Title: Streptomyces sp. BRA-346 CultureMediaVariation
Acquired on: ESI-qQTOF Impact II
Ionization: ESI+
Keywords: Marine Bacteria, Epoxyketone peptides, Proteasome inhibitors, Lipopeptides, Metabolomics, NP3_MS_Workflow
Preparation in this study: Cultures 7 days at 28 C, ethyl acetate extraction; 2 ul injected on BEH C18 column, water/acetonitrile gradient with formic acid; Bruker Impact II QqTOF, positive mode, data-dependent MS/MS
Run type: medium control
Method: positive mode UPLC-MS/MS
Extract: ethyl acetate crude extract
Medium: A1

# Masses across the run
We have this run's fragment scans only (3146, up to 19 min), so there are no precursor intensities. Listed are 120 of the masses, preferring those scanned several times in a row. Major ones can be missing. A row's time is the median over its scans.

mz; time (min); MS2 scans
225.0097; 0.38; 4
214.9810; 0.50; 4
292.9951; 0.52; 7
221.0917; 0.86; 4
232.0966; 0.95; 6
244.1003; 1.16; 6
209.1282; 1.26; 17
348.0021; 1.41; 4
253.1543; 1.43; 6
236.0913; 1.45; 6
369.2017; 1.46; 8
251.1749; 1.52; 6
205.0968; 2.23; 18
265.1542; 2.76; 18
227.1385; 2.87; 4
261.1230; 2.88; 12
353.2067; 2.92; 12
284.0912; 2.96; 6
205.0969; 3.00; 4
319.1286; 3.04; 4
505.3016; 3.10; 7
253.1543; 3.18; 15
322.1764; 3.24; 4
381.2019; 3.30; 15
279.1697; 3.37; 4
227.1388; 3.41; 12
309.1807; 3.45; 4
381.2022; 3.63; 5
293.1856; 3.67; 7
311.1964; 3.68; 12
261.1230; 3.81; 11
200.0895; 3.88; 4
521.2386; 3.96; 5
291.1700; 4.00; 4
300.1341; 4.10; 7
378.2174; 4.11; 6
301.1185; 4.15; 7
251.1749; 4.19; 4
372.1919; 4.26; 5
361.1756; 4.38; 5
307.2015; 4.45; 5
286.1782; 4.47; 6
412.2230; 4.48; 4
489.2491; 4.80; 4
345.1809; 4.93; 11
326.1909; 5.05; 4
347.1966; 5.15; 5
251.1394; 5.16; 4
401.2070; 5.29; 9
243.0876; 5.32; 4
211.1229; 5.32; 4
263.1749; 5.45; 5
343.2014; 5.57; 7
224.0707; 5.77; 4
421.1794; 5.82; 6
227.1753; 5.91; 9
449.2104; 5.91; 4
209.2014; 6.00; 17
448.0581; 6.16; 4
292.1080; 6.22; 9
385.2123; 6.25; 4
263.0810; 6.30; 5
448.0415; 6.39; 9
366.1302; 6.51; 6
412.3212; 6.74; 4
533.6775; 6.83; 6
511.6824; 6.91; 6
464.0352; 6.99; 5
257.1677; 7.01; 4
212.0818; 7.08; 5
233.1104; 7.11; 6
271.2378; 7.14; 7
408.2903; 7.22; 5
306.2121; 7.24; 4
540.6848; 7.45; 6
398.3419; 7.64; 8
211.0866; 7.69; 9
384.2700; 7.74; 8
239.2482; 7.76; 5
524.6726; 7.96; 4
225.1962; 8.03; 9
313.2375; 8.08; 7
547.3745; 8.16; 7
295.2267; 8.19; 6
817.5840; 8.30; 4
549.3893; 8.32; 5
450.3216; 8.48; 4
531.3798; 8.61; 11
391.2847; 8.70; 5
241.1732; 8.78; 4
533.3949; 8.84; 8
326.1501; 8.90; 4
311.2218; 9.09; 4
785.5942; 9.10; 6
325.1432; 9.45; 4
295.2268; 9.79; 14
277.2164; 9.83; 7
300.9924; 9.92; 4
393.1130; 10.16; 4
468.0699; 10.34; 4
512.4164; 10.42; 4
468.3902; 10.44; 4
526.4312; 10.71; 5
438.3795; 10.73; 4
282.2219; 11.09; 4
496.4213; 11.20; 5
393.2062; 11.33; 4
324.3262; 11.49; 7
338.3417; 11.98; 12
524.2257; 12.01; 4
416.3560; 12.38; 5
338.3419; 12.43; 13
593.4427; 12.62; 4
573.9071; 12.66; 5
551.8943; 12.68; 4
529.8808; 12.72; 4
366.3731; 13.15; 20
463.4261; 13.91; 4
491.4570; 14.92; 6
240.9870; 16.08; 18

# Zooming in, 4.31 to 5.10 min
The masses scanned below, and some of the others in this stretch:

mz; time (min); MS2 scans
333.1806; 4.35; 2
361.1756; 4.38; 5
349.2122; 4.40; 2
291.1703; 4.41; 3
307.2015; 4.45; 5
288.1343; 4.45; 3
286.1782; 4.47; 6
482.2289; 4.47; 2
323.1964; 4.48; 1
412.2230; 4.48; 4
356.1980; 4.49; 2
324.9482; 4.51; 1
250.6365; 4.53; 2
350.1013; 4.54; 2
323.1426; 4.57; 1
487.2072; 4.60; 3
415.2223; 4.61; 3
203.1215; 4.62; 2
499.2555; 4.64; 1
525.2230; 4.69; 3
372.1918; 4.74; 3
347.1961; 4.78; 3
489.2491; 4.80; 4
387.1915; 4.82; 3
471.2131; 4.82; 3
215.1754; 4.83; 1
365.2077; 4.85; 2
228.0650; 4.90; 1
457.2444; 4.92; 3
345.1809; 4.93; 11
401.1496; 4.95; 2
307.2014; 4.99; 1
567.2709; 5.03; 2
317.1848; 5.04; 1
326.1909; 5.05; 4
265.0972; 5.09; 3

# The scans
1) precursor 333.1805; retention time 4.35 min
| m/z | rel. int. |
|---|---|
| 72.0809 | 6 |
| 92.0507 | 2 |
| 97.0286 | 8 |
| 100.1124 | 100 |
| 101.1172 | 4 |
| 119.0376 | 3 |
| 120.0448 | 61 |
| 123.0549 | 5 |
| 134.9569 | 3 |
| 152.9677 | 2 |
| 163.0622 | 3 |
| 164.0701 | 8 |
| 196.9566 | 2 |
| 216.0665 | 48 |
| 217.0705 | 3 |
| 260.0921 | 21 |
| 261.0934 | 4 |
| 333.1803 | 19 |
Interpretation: C18H25N2O4+; most likely C18H24N2O4 as [M+H]+. No structure assigned. Estimated probability 0.96.
Candidates for C18H24N2O4 [M+H]+, with the chance of each:
CCN(CC)CCOC(=O)c1ccc(NC(=O)C=CC(C)=O)cc1 (in silico), p=0.15
something else, p=0.85

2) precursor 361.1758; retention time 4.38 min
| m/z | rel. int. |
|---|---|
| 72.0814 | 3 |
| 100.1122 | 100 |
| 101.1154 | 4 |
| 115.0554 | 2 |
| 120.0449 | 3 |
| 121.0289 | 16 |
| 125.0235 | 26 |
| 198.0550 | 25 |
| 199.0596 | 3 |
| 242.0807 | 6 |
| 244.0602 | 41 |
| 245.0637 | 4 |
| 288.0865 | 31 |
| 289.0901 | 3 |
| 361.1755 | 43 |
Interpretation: Candidate ion formulas, none certain: C19H25N2O5+ 0.86. The first would be C19H24N2O5 as [M+H]+. Under C19H25N2O5+: peaks explained: 288.0865 C15H14NO5+, 244.0602 C13H10NO4+, 100.1122 C6H14N+. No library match.

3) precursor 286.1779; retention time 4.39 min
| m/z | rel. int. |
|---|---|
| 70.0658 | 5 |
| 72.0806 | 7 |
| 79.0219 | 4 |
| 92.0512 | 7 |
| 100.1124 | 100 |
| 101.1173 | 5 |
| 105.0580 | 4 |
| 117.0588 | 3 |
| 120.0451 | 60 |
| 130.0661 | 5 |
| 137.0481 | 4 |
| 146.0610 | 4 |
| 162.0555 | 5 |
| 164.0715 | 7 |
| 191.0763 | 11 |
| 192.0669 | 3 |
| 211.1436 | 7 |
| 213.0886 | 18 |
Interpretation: Fragments: 213.0886 C12H14NaO2+, 120.0451 C7H6NO+, 100.1124 C6H14N+. Likely Butetamate, CCC(C(=O)OCCN(CC)CC)c1ccccc1 (C16H25NO2, [M+Na]+). Estimated probability 0.84.

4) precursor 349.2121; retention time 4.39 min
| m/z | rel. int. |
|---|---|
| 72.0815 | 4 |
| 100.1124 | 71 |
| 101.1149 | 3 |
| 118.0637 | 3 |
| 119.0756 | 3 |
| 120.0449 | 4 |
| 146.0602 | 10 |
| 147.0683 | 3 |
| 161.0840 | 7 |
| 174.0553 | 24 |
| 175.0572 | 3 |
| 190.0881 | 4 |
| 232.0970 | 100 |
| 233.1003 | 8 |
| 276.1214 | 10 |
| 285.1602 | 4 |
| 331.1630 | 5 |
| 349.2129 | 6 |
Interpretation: Small ions: 100.1124 C6H14N+. Candidate ion formulas, none certain: C19H29N2O4+ 0.39. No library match.

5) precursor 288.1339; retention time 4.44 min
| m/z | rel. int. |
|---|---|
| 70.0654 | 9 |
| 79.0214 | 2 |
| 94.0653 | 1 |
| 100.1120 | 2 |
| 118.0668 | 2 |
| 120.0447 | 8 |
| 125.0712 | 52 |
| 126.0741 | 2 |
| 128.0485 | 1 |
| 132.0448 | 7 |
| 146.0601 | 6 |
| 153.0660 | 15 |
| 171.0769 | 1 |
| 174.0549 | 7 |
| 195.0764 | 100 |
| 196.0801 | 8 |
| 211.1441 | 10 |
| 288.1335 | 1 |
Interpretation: Assigned product ions: 195.0764 C9H11N2O3+, 125.0712 C6H9N2O+. Ion formula C15H18N3O3+; adduct and structure open. Estimated probability 1.00.

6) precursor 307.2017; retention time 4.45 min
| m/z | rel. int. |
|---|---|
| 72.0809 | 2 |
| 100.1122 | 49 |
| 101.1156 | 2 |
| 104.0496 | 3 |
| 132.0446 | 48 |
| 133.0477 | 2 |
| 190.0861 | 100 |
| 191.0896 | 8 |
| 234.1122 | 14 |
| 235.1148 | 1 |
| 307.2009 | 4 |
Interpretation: C17H27N2O3+; most likely C17H26N2O3 as [M+H]+. No structure assigned. Estimated probability 0.98. Class: Benzene and substituted derivatives.
Candidates for C17H26N2O3 [M+H]+, with the chance of each:
CCN(CC)CCOC(=O)c1ccc(NCCC(C)=O)cc1 (in silico), p=0.20
something else, p=0.80

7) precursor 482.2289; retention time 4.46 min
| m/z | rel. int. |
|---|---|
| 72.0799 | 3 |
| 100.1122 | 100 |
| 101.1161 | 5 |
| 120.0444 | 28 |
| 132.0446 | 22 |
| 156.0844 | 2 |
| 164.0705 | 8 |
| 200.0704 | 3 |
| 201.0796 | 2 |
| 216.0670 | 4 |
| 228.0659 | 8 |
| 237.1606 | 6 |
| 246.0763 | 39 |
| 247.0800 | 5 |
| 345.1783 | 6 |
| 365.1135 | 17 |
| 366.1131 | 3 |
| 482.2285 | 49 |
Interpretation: Small ions: 100.1122 C6H14N+. Candidate ion formulas, none certain: C26H32N3O6+ 0.47. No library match.

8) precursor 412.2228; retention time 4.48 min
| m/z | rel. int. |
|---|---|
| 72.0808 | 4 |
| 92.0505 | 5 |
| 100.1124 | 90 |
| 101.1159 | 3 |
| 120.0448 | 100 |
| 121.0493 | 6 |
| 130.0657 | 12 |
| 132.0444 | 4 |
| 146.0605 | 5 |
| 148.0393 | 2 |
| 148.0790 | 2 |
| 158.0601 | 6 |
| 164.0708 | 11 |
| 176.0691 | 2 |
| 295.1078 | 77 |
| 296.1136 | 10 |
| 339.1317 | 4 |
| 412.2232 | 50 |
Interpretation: C23H30N3O4+; most likely C23H29N3O4 as [M+H]+. No structure assigned. Estimated probability 0.97. Class: Benzene and substituted derivatives.

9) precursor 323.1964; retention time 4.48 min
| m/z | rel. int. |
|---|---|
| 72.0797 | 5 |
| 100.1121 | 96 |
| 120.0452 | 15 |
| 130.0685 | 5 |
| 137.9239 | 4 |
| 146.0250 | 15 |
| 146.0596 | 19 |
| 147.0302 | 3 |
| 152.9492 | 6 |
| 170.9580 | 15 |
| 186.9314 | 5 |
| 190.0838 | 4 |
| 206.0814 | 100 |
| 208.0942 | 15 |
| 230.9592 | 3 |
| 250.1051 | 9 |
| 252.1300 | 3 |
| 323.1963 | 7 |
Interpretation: Small ions: 100.1121 C6H14N+. Candidate ion formulas, none certain: C17H27N2O4+ 0.45. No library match.

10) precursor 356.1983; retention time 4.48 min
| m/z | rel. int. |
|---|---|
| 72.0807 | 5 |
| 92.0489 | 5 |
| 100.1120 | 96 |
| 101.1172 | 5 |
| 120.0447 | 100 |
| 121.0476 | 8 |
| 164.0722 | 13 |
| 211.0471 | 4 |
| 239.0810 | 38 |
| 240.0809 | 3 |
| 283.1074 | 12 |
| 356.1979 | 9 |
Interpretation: C20H26N3O3+; most likely C20H25N3O3 as [M+H]+. No structure assigned. Estimated probability 0.99. Class: Benzene and substituted derivatives.

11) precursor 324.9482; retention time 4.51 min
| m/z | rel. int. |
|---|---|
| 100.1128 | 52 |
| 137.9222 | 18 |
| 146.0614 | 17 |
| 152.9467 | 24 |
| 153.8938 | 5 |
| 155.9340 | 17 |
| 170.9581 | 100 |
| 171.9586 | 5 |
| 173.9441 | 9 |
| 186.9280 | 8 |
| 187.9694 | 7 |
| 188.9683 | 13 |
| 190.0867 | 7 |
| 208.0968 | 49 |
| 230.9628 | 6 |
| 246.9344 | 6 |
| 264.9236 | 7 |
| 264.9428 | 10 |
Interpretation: Reads as inorganic or metal-containing ion. Estimated probability 0.65.

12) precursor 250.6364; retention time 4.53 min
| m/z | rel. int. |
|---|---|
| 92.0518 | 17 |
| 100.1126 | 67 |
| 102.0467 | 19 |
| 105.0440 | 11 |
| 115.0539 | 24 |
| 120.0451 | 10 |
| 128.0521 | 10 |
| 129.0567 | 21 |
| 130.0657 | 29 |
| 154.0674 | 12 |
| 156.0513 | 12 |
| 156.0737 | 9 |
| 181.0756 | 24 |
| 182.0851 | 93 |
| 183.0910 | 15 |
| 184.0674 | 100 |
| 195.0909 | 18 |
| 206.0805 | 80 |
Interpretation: Formula: undetermined. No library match.

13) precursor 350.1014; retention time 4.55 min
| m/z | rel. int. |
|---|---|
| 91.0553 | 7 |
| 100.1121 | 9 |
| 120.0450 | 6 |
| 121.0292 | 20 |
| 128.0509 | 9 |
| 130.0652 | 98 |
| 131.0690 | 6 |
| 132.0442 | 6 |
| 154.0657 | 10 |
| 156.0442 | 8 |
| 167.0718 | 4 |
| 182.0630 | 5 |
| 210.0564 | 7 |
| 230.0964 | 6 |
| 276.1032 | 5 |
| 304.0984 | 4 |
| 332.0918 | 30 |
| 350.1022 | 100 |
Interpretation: Neutral losses: H2O to 332.0918. Small ions: 130.0652 C9H8N+, 100.1121 C6H14N+, 91.0553 C7H7+. Candidate ion formulas, none certain: C12H20N3O7S+ 0.74. The first would be C12H19N3O7S as [M+H]+. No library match.

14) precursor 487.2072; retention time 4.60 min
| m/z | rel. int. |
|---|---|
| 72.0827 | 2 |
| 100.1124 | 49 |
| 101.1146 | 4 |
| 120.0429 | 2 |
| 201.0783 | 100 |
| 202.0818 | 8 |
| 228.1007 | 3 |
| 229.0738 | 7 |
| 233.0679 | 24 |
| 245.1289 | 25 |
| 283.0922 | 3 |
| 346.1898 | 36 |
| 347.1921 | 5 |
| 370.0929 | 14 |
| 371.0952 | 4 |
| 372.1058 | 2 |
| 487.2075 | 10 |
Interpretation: Neutral losses: C2H8NO4P to 346.1898. Small ions: 100.1124 C6H14N+. Formula: undetermined. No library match.

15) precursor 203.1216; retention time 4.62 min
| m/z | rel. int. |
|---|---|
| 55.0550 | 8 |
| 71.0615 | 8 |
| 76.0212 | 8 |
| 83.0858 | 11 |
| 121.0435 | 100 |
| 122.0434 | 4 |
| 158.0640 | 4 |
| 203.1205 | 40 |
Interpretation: C9H19N2OS+; most likely C9H18N2OS as [M+H]+. No structure assigned. Estimated probability 0.87.

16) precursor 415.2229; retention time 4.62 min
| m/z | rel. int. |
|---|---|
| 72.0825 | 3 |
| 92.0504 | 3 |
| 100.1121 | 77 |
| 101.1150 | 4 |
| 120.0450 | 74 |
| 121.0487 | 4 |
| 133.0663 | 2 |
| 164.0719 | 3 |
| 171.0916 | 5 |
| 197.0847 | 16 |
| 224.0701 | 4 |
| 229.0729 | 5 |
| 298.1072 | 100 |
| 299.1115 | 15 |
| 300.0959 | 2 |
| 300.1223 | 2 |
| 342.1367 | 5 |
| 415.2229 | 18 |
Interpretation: C23H31N2O5+; most likely C23H30N2O5 as [M+H]+. No structure assigned. Estimated probability 0.99. Class: Benzene and substituted derivatives.

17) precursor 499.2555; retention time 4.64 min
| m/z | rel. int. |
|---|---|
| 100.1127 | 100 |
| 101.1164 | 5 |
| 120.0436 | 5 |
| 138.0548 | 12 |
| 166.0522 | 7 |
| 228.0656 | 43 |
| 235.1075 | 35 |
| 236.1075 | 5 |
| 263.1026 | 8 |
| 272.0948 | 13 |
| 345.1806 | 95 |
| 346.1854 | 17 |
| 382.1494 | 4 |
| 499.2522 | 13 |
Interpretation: Small ions: 100.1127 C6H14N+. Candidate ion formulas, none certain: C26H35N4O6+ 0.10. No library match.

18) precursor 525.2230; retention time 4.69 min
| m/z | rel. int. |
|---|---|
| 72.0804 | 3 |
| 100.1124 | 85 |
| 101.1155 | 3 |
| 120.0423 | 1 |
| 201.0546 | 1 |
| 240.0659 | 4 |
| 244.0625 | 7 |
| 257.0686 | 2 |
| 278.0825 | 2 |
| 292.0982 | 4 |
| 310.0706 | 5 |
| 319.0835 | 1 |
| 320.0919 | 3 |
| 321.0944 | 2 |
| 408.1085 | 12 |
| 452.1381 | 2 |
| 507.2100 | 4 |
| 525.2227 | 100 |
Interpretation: Small ions: 100.1124 C6H14N+. Candidate ion formulas, none certain: C28H33N2O8+ 0.72. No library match.

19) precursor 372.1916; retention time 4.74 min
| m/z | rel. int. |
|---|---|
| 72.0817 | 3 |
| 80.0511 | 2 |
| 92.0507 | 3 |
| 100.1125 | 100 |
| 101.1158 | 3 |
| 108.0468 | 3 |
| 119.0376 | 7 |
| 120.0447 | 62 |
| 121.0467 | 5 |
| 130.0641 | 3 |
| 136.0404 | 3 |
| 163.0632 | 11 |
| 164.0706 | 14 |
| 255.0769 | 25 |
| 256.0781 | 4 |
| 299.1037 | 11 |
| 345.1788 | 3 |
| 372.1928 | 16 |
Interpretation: Tentatively CCN(CCOC(=O)c1ccc(N)cc1)CCOC(=O)c1ccc(N)cc1 or a related isomer (C20H25N3O4, [M+H]+). Estimated probability 0.52. Class: Benzene and substituted derivatives.

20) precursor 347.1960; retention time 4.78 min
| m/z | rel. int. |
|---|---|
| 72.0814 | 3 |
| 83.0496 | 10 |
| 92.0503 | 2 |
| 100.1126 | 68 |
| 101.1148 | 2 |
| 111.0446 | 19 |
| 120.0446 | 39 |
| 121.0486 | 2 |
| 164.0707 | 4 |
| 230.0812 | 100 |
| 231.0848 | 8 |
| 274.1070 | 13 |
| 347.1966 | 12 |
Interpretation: Fragment formulas: 230.0812 C13H12NO3+, 120.0446 C7H6NO+, 111.0446 C6H7O2+, 100.1126 C6H14N+. C19H27N2O4+; most likely C19H26N2O4 as [M+H]+. No structure assigned. Estimated probability 0.99. Class: Benzene and substituted derivatives.
Candidates for C19H26N2O4 [M+H]+, with the chance of each:
CCN(CC)CCOC(=O)c1ccc(NCc2ccc(CO)o2)cc1 (in silico), p=0.17
something else, p=0.83

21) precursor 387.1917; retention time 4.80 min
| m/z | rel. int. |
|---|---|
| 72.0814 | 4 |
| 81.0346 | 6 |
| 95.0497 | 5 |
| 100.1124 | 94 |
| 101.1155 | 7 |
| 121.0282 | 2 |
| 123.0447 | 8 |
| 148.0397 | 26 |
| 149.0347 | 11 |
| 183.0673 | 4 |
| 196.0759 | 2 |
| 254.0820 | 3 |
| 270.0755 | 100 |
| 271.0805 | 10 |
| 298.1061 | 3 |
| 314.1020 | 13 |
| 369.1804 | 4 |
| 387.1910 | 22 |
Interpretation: C21H27N2O5+; most likely C21H26N2O5 as [M+H]+. No structure assigned. Estimated probability 0.99. Class: Benzene and substituted derivatives.

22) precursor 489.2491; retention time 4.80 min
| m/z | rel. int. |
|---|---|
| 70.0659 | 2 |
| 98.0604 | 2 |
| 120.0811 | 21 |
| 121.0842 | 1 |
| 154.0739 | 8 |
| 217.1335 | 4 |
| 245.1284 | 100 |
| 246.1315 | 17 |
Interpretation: Ion formula C28H33N4O4+; adduct and structure open. Estimated probability 1.00. Class: Carboxylic acids and derivatives.

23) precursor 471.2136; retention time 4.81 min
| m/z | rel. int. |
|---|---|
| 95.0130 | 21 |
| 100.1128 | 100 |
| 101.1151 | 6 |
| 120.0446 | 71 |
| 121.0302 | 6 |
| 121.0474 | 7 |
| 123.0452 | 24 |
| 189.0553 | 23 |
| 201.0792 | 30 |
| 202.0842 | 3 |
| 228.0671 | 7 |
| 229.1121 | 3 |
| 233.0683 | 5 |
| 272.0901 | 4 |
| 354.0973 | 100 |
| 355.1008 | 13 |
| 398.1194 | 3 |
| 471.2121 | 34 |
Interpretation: Small ions: 123.0452 C7H7O2+, 100.1128 C6H14N+, 95.0130 C5H3O2+. Candidate ion formulas, none certain: C25H31N2O7+ 0.20. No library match.

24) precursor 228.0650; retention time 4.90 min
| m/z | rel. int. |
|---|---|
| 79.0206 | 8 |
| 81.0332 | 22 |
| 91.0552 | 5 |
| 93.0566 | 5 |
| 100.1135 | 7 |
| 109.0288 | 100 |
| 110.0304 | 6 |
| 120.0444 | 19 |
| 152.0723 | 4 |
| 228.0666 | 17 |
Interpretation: Peaks explained: 120.0444 C7H6NO+, 109.0288 C6H5O2+, 81.0332 C5H5O+. Ion formula C13H10NO3+; adduct and structure open. Estimated probability 0.99. Class: Benzoxazoles. May be an in-source fragment.

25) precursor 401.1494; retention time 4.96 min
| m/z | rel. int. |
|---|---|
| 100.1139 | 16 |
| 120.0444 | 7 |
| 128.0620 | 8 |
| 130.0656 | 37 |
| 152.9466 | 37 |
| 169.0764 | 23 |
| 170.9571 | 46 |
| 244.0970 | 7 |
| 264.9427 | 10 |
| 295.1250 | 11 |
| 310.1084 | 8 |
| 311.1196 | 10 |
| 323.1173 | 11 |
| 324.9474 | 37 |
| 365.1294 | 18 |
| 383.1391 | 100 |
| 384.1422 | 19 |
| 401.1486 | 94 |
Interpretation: Neutral losses: H2O to 383.1391, 2 H2O to 365.1294. Small ions: 130.0656 C9H8N+. Formula: undetermined. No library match.

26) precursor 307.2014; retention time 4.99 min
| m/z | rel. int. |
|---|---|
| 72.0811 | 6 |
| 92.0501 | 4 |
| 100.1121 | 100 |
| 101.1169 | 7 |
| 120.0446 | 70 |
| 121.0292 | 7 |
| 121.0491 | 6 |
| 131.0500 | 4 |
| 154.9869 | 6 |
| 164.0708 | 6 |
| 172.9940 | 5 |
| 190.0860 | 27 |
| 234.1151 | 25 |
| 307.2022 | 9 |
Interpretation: Fragments: 190.0860 C11H12NO2+, 121.0292 C7H5O2+, 120.0446 C7H6NO+, 100.1121 C6H14N+. C17H27N2O3+; most likely C17H26N2O3 as [M+H]+. No structure assigned. Estimated probability 1.00. Class: Benzene and substituted derivatives.
Candidates for C17H26N2O3 [M+H]+, with the chance of each:
CCCC(=O)Nc1ccc(C(=O)OCCN(CC)CC)cc1 (in silico), p=0.17
something else, p=0.83

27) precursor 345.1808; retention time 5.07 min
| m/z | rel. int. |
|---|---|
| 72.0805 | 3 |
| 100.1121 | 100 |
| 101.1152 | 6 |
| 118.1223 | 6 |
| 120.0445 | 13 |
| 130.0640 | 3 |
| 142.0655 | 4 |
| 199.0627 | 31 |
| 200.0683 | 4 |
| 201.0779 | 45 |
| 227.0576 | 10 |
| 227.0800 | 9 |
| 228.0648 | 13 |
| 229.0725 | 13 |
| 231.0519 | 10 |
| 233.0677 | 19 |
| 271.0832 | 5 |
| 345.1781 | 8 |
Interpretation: C19H25N2O4+; most likely C19H24N2O4 as [M+H]+. No structure assigned. Estimated probability 0.93. Class: Benzene and substituted derivatives. This scan alone may not settle the call.
Candidates for C19H24N2O4 [M+H]+, with the chance of each:
CCN(CC)CCOC(=O)c1ccc(NCc2ccc(C=O)o2)cc1 (in silico), p=0.12
CCN(CC)CCOC(=O)c1ccc(NC(=O)c2ccc(C)o2)cc1, p=0.10
something else, p=0.78

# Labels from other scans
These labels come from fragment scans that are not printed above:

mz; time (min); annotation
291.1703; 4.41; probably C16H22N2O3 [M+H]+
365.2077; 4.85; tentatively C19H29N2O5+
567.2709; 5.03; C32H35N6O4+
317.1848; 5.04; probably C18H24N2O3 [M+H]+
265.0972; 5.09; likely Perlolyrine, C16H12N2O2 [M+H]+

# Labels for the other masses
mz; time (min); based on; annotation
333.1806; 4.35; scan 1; probably C18H24N2O4 [M+H]+
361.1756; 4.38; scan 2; unknown
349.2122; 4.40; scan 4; unknown
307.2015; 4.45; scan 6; probably C17H26N2O3 [M+H]+
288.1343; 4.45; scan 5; C15H18N3O3+
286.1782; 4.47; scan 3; likely Butetamate, C16H25NO2 [M+Na]+
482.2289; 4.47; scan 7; unknown
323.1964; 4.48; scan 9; unknown
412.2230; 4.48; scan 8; probably C23H29N3O4 [M+H]+
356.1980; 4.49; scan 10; probably C20H25N3O3 [M+H]+
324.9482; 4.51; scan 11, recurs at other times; probably an inorganic or metal-containing ion (perhaps background, or a peak's tail)
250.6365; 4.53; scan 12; unknown
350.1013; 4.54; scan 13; unknown
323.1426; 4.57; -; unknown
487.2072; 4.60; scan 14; unknown
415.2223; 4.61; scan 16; probably C23H30N2O5 [M+H]+
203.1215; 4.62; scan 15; probably C9H18N2OS [M+H]+
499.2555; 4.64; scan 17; unknown
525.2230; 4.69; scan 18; unknown
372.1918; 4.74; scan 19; tentatively CCN(CCOC(=O)c1ccc(N)cc1)CCOC(=O)c1ccc(N)cc1 or an isomer, C20H25N3O4 [M+H]+
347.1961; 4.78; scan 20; probably C19H26N2O4 [M+H]+
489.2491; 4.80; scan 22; C28H33N4O4+
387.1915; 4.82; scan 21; probably C21H26N2O5 [M+H]+
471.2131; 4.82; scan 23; unknown
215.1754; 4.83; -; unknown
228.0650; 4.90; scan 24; C13H10NO3+
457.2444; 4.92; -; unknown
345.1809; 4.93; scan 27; probably C19H24N2O4 [M+H]+
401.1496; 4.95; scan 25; unknown
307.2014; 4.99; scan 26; probably C17H26N2O3 [M+H]+
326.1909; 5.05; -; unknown